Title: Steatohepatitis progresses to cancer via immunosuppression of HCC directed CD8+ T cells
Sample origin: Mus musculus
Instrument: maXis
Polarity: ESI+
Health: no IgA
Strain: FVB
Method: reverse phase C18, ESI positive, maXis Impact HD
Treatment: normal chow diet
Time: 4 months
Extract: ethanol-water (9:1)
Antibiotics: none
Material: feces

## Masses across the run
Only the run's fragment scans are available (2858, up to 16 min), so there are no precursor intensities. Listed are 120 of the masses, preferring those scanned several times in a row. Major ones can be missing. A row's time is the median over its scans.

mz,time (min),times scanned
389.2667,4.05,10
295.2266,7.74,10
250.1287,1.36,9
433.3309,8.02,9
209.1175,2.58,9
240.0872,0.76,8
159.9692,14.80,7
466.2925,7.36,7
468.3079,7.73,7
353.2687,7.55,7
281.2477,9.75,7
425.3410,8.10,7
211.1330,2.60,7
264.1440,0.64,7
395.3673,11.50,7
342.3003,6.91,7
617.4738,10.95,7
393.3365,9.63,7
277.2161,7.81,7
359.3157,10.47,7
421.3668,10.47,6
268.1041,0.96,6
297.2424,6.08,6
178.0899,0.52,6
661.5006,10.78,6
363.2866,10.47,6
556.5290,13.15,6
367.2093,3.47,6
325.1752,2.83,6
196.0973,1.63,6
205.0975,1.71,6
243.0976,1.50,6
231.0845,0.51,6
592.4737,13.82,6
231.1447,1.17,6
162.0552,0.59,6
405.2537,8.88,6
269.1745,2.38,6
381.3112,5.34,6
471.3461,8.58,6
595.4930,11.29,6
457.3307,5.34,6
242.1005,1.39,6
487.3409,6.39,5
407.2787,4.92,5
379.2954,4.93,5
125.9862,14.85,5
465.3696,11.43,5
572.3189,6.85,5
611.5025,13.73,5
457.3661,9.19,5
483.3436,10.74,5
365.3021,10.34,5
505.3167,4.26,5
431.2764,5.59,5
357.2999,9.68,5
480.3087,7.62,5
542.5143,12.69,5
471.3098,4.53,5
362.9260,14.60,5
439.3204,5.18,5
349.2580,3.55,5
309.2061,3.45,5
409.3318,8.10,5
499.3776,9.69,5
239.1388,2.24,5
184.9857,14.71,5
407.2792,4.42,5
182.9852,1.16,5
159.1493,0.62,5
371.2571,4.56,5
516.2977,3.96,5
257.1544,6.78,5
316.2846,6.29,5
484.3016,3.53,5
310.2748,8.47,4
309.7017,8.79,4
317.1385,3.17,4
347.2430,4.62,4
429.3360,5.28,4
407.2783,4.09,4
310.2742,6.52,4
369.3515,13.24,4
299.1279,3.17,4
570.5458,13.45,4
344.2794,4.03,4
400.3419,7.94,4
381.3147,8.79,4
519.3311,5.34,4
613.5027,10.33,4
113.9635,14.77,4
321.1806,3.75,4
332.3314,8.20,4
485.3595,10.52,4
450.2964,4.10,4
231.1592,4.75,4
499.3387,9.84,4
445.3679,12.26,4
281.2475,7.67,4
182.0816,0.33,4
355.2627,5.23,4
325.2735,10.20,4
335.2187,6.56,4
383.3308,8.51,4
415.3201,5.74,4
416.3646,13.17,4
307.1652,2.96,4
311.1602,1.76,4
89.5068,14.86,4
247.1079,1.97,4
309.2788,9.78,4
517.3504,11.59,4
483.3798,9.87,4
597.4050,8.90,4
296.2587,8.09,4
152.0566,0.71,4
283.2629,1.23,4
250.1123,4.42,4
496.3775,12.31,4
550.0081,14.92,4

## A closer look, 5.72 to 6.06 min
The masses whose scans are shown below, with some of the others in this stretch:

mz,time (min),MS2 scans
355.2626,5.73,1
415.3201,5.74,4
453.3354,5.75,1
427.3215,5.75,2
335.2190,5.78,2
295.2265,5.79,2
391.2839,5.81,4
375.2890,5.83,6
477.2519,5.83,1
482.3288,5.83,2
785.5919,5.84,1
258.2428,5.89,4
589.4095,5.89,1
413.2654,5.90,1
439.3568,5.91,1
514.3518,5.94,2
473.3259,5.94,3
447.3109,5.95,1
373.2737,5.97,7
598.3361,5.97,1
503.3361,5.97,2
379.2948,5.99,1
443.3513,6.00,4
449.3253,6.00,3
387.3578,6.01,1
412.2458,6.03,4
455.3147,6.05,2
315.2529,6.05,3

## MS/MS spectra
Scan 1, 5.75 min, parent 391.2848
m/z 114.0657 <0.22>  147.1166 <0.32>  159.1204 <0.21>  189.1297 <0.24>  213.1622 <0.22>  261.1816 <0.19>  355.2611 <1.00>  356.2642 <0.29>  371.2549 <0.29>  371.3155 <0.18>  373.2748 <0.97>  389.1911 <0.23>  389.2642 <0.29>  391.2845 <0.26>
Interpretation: Ion formula C24H39O4+; adduct and structure open.

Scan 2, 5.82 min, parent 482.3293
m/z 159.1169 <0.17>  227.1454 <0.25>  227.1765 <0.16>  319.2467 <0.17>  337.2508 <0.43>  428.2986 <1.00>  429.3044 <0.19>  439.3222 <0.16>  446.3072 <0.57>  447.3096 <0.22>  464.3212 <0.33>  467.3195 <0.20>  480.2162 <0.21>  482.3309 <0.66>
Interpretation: [M+H]+ of C27H47NO4S; a weak lead is CSCCNC(=O)CCC(C)C1CCC2C3C(O)CC4CC(O)CCC4(C)C3CC(O)C12C or something close to it. Confidence 0.52. Likely class: Steroids and steroid derivatives.
Peak assignments:
159.1169 C12H15+
227.1454 C13H23OS+
319.2467 C21H35S+ (C6H13NO4 lost)
428.2986 C27H42NOS+ (3 H2O lost)
439.3222 C26H47O3S+ (HNCO lost)
446.3072 C27H44NO2S+ (2 H2O lost)
464.3212 C27H46NO3S+ (H2O lost)
482.3309 C27H48NO4S+ (precursor)
Possible structures for C27H47NO4S [M+H]+ (probability):
CSCCNC(=O)CCC(C)C1CCC2C3C(O)CC4CC(O)CCC4(C)C3CC(O)C12C: 41%
CSCCNC(=O)CCC(C)C1CCC2C3C(O)C(O)C4CC(O)CCC4(C)C3CCC12C: 12%
something else: 47%

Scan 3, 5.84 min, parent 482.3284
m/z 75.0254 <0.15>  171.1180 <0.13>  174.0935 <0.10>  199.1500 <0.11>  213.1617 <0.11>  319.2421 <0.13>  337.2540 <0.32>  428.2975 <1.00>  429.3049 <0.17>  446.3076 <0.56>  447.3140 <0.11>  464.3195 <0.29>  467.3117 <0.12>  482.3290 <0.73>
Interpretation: [M+H]+ of C27H47NO4S; a weak lead is CSCCNC(=O)CCC(C)C1CCC2C3C(O)CC4CC(O)CCC4(C)C3CC(O)C12C or something close to it. Confidence 0.52.
Peak assignments:
75.0254 C3H7S+
319.2421 C24H31+
337.2540 C24H33O+
428.2975 C27H42NOS+ (3 H2O lost)
429.3049 C24H45O4S+ (C3H3N lost)
446.3076 C27H44NO2S+ (2 H2O lost)
464.3195 C27H46NO3S+ (H2O lost)
482.3290 C27H48NO4S+ (precursor)
Possible structures for C27H47NO4S [M+H]+ (probability):
CSCCNC(=O)CCC(C)C1CCC2C3C(O)CC4CC(O)CCC4(C)C3CC(O)C12C: 41%
CSCCNC(=O)CCC(C)C1CCC2C3C(O)C(O)C4CC(O)CCC4(C)C3CCC12C: 12%
something else: 47%

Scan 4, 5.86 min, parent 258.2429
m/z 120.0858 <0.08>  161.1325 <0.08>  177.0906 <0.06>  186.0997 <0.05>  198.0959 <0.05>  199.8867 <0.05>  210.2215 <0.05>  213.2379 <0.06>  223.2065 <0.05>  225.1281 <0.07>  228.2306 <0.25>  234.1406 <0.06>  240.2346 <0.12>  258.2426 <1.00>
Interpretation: Ion formula probably C15H32NO2+.

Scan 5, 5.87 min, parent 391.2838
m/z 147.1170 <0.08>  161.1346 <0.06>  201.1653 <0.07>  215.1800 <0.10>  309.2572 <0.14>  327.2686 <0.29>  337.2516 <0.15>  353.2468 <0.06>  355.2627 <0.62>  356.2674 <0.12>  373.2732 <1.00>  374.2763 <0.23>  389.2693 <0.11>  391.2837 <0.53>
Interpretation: [M+H]+ of C24H38O4; best candidate, uncertain: 12-Ketolithocholic acid, CC(CCC(=O)O)C1CCC2C3CCC4CC(O)CCC4(C)C3CC(=O)C12C. Confidence 0.52.
Peak assignments:
147.1170 C11H15+
215.1800 C16H23+ (C8H16O4 lost)
309.2572 C23H33+
327.2686 C23H35O+ (CH2O2 + H2O lost)
337.2516 C24H33O+ (3 H2O lost)
355.2627 C24H35O2+ (2 H2O lost)
373.2732 C24H37O3+ (H2O lost)
391.2837 C24H39O4+ (precursor)
Possible structures for C24H38O4 [M+H]+ (probability):
12-Ketolithocholic acid, CC(CCC(=O)O)C1CCC2C3CCC4CC(O)CCC4(C)C3CC(=O)C12C: 52%
CC(CCC(=O)O)C1CCC2C3CCC4CCCCC4(C)C3C(=O)C(O)C12C: 7%
3beta-Hydroxy-11-oxo-5beta-cholan-24-oic Acid, CC(CCC(=O)O)C1CCC2C3CCC4CC(O)CCC4(C)C3C(=O)CC12C: 4%
3a,7k-chenodeoxy-cholic-acid, CC(CCC(=O)O)C1CCC2C3C(=O)CC4CC(O)CCC4(C)C3CCC12C: 4%
7beta-Hydroxy-12-oxo-5beta-cholan-24-oic Acid, CC(CCC(=O)O)C1CCC2C3C(O)CC4CCCCC4(C)C3CC(=O)C12C: 4%
something else: 29%

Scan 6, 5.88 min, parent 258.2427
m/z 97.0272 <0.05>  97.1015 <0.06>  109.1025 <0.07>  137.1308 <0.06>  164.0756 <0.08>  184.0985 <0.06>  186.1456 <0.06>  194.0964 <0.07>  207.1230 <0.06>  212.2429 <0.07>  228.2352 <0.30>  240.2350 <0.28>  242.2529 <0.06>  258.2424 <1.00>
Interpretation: Ion formula probably C15H32NO2+.

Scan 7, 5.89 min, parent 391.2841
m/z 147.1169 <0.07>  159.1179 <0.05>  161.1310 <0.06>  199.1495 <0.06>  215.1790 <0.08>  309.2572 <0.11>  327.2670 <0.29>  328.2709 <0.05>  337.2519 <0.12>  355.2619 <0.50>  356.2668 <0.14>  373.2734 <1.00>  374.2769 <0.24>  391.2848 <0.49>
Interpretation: [M+H]+ of C24H38O4; best candidate, uncertain: 12-Ketolithocholic acid, CC(CCC(=O)O)C1CCC2C3CCC4CC(O)CCC4(C)C3CC(=O)C12C. Confidence 0.53.
Peak assignments:
147.1169 C11H15+
215.1790 C16H23+ (C8H16O4 lost)
309.2572 C23H33+
327.2670 C23H35O+ (CH2O2 + H2O lost)
337.2519 C24H33O+ (3 H2O lost)
355.2619 C24H35O2+ (2 H2O lost)
373.2734 C24H37O3+ (H2O lost)
391.2848 C24H39O4+ (precursor)
Possible structures for C24H38O4 [M+H]+ (probability):
12-Ketolithocholic acid, CC(CCC(=O)O)C1CCC2C3CCC4CC(O)CCC4(C)C3CC(=O)C12C: 53%
CC(CCC(=O)O)C1CCC2C3CCC4CCCCC4(C)C3C(=O)C(O)C12C: 7%
3beta-Hydroxy-11-oxo-5beta-cholan-24-oic Acid, CC(CCC(=O)O)C1CCC2C3CCC4CC(O)CCC4(C)C3C(=O)CC12C: 4%
3a,7k-chenodeoxy-cholic-acid, CC(CCC(=O)O)C1CCC2C3C(=O)CC4CC(O)CCC4(C)C3CCC12C: 4%
7beta-Hydroxy-12-oxo-5beta-cholan-24-oic Acid, CC(CCC(=O)O)C1CCC2C3C(O)CC4CCCCC4(C)C3CC(=O)C12C: 4%
something else: 28%

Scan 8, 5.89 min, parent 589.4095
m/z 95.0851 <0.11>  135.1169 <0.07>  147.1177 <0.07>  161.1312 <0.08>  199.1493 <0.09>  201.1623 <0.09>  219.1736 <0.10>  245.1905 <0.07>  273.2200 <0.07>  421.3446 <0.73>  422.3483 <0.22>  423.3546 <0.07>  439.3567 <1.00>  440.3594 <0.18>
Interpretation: C35H57O7+; most likely C35H56O7 as [M+H]+. No structure assigned. Confidence 0.76.
Peak assignments:
95.0851 C7H11+
135.1169 C10H15+
147.1177 C11H15+
219.1736 C15H23O+
245.1905 C17H25O+
421.3446 C30H45O+ (C5H12O6 lost)
439.3567 C30H47O2+ (C5H10O5 lost)

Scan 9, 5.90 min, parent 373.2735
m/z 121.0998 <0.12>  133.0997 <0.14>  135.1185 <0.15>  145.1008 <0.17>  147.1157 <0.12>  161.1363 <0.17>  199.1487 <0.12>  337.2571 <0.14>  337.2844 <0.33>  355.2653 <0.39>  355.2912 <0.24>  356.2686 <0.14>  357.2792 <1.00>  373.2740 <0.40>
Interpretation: Ion formula C24H37O3+; adduct and structure open.

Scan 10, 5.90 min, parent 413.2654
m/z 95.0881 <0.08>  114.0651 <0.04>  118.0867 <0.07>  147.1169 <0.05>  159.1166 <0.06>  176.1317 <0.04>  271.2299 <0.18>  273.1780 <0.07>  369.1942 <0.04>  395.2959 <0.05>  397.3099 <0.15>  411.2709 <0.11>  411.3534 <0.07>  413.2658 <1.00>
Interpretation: Ion formula C24H38NaO4+; adduct and structure open. Another ion of the same compound would help confirm this.

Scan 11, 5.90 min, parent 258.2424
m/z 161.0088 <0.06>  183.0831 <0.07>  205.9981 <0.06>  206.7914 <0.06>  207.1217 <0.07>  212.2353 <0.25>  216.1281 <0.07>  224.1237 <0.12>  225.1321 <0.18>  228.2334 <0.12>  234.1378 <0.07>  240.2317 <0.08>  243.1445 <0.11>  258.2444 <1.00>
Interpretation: Neutral losses: H2O to 240.2317. No formula scored well. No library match.

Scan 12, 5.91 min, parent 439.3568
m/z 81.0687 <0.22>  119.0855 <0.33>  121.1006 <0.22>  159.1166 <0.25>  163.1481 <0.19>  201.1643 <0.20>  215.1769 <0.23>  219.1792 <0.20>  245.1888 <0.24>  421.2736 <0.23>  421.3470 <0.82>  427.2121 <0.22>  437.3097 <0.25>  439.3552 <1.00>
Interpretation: Ion formula C30H47O2+; adduct and structure open.

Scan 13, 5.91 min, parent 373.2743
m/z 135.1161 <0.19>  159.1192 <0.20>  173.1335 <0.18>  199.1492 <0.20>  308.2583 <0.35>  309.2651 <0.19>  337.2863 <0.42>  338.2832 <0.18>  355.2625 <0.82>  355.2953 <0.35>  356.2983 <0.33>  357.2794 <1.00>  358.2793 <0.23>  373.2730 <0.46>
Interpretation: Ion formula C24H37O3+; adduct and structure open.

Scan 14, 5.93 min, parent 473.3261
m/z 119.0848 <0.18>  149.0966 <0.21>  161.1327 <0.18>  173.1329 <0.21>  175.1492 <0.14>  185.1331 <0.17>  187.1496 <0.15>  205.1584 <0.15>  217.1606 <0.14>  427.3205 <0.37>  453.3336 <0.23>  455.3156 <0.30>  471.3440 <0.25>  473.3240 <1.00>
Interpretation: Ion formula C29H45O5+; adduct and structure open.

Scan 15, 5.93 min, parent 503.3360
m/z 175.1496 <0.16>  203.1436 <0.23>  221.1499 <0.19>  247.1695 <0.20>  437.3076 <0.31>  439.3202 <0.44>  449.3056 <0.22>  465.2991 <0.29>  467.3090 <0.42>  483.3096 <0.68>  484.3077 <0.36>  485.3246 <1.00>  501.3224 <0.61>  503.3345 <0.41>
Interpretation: Ion formula C30H47O6+; adduct and structure open.

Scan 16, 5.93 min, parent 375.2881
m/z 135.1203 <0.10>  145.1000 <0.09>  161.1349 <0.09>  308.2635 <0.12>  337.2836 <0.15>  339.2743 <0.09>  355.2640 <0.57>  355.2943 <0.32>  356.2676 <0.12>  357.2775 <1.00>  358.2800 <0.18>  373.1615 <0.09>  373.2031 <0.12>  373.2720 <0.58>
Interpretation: Ion formula probably C24H39O3+.

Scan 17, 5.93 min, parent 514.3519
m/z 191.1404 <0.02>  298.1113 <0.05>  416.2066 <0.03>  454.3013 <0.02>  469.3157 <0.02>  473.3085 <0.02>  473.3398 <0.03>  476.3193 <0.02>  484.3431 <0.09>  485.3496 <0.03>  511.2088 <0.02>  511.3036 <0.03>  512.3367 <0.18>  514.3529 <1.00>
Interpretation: Ion formula C31H48NO5+; adduct and structure open. Another ion of the same compound would help confirm this.

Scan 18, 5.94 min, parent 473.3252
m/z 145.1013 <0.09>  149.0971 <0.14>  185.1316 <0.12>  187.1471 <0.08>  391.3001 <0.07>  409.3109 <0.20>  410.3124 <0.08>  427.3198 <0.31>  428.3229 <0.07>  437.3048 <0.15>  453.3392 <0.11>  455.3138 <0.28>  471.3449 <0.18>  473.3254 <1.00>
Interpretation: C29H45O5+; most likely C29H44O5 as [M+H]+. No structure assigned. Confidence 0.82.
Peak assignments:
145.1013 C11H13+
149.0971 C10H13O+
185.1316 C14H17+
391.3001 C28H39O+
409.3109 C28H41O2+ (CH2O2 + H2O lost)
427.3198 C28H43O3+ (CH2O2 lost)
437.3048 C29H41O3+ (2 H2O lost)
455.3138 C29H43O4+ (H2O lost)
473.3254 C29H45O5+ (precursor)

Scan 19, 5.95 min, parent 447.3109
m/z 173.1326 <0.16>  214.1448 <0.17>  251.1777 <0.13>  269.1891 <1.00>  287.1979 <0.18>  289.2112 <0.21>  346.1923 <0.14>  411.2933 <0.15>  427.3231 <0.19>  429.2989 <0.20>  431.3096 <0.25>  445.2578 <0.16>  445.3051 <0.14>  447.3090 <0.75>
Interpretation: Ion formula probably C27H43O5+.

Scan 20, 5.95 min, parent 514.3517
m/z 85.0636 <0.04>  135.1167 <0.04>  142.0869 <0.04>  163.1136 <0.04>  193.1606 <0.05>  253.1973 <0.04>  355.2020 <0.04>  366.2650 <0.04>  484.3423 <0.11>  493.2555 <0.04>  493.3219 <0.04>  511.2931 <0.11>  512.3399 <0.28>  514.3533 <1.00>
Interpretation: Ion formula probably C31H48NO5+. Another ion of the same compound would help confirm this.

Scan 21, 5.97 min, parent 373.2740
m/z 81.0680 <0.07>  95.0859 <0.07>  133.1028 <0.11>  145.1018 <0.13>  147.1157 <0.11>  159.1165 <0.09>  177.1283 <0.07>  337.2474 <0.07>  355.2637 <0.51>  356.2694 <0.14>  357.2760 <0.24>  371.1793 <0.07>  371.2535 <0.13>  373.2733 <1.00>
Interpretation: Ion formula C24H37O3+; adduct and structure open.

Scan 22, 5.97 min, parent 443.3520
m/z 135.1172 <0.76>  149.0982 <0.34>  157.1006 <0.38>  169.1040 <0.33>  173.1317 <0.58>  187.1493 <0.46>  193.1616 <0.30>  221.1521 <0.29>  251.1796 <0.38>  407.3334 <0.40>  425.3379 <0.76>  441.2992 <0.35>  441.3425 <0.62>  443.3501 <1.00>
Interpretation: Ion formula C29H47O3+; adduct and structure open.

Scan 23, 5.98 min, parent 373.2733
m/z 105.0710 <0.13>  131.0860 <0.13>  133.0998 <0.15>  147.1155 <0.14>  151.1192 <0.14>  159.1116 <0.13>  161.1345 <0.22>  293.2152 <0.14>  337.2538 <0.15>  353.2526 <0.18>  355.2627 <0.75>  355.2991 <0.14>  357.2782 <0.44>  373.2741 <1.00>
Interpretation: Ion formula C24H37O3+; adduct and structure open.

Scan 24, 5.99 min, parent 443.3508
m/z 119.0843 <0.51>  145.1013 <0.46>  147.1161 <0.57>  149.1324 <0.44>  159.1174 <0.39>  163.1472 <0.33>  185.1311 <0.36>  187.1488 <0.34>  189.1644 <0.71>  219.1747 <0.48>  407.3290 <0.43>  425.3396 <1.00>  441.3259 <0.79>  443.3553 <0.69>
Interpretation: Neutral losses: H2O to 425.3396, 2 H2O to 407.3290. Fragments with one fitting formula: 159.1174 C12H15+, 149.1324 C11H17+, 145.1013 C11H13+. No formula scored well. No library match.

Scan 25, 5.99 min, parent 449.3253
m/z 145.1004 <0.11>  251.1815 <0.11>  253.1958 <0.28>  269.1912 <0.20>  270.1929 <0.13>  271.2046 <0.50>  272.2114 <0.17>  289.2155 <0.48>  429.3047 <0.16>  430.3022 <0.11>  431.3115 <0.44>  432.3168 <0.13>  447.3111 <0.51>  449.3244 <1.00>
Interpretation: No formula scored well. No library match.

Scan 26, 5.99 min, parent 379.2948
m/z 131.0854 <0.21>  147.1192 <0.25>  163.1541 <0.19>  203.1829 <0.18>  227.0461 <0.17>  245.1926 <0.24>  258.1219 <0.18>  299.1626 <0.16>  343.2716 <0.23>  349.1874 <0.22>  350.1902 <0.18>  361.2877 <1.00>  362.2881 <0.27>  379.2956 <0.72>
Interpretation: Ion formula probably C22H39N2O3+. A better scan would help confirm this. Much of the strong signal is not assigned to this ion.

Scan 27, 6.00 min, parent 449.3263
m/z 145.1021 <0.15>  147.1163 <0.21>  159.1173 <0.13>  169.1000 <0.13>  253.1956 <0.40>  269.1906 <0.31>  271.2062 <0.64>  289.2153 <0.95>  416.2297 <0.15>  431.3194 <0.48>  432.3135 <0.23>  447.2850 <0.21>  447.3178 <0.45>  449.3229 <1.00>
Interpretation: Fragments with one fitting formula: 159.1173 C12H15+, 147.1163 C11H15+. No formula scored well. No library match.

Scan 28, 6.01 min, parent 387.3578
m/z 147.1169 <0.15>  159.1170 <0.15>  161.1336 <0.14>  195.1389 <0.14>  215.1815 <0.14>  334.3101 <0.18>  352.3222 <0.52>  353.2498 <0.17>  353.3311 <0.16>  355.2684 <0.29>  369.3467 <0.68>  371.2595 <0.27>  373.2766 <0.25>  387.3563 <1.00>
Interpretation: Ion formula probably C22H47N2O3+. A better scan would help confirm this.

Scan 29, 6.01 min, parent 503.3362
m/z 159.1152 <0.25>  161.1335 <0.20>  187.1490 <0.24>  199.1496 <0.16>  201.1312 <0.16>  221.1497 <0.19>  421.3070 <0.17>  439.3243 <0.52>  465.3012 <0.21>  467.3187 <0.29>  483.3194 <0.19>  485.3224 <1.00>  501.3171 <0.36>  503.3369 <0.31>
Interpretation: Ion formula probably C30H47O6+. A better scan would help confirm this.

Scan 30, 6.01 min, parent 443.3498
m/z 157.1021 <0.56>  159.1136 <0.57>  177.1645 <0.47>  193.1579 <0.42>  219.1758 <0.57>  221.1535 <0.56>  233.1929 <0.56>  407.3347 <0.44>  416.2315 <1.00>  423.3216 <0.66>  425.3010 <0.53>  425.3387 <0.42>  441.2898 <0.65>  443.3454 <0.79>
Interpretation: Neutral losses: H2O to 425.3387. No formula scored well. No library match.

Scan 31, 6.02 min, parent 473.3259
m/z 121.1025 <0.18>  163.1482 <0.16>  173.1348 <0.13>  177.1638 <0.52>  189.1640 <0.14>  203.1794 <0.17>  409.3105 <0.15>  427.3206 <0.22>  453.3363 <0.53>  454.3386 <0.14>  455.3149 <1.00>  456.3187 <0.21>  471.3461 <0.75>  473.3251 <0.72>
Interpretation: Ion formula C29H45O5+; adduct and structure open. Confidence 0.99.
Peak assignments:
163.1482 C12H19+
177.1638 C13H21+
189.1640 C14H21+
203.1794 C15H23+
409.3105 C28H41O2+ (CH2O2 + H2O lost)
427.3206 C28H43O3+ (CH2O2 lost)
455.3149 C29H43O4+ (H2O lost)
473.3251 C29H45O5+ (precursor)

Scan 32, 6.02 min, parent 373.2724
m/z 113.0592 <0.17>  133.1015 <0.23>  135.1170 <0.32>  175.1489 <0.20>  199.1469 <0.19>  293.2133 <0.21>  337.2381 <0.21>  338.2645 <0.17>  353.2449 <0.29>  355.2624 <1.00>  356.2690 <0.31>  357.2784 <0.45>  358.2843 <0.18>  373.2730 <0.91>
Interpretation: Ion formula C24H37O3+; adduct and structure open. A better scan would help confirm this.

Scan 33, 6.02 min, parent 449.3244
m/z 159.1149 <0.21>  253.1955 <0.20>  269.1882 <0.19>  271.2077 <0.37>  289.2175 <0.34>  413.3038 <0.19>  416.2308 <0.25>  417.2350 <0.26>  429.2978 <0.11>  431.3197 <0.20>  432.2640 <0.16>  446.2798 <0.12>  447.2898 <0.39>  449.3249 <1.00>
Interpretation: Ion formula probably C27H45O5+. A better scan would help confirm this.

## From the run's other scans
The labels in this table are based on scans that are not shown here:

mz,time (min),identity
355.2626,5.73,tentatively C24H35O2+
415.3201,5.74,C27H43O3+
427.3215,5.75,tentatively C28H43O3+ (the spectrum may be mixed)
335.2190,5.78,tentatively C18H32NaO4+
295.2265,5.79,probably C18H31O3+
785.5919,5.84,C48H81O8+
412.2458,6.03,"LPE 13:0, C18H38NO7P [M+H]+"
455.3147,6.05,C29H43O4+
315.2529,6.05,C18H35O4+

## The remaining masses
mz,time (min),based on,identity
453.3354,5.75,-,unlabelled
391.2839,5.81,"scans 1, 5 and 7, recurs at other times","tentatively 12-Ketolithocholic acid, C24H38O4 [M+H]+ (perhaps background, or a peak's tail)"
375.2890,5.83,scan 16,tentatively C24H39O3+
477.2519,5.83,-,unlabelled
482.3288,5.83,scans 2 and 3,"tentatively CSCCNC(=O)CCC(C)C1CCC2C3C(O)CC4CC(O)CCC4(C)C3CC(O)C12C or an isomer, C27H47NO4S [M+H]+"
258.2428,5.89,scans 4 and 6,tentatively C15H32NO2+
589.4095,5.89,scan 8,probably C35H56O7 [M+H]+
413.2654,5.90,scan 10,probably C24H38NaO4+
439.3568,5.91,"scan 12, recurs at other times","probably C30H47O2+ (perhaps background, or a peak's tail)"
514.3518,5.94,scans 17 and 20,probably C31H48NO5+
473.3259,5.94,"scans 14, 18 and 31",probably C29H44O5 [M+H]+
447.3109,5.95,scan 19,tentatively C27H43O5+
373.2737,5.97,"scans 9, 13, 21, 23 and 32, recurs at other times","probably C24H37O3+ (perhaps background, or a peak's tail)"
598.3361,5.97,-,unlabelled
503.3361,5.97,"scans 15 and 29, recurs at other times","probably C30H47O6+ (perhaps background, or a peak's tail)"
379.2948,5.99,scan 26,tentatively C22H39N2O3+ (the spectrum may be mixed)
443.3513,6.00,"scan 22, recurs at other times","probably C29H47O3+ (perhaps background, or a peak's tail)"
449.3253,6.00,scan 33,tentatively C27H45O5+
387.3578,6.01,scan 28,tentatively C22H47N2O3+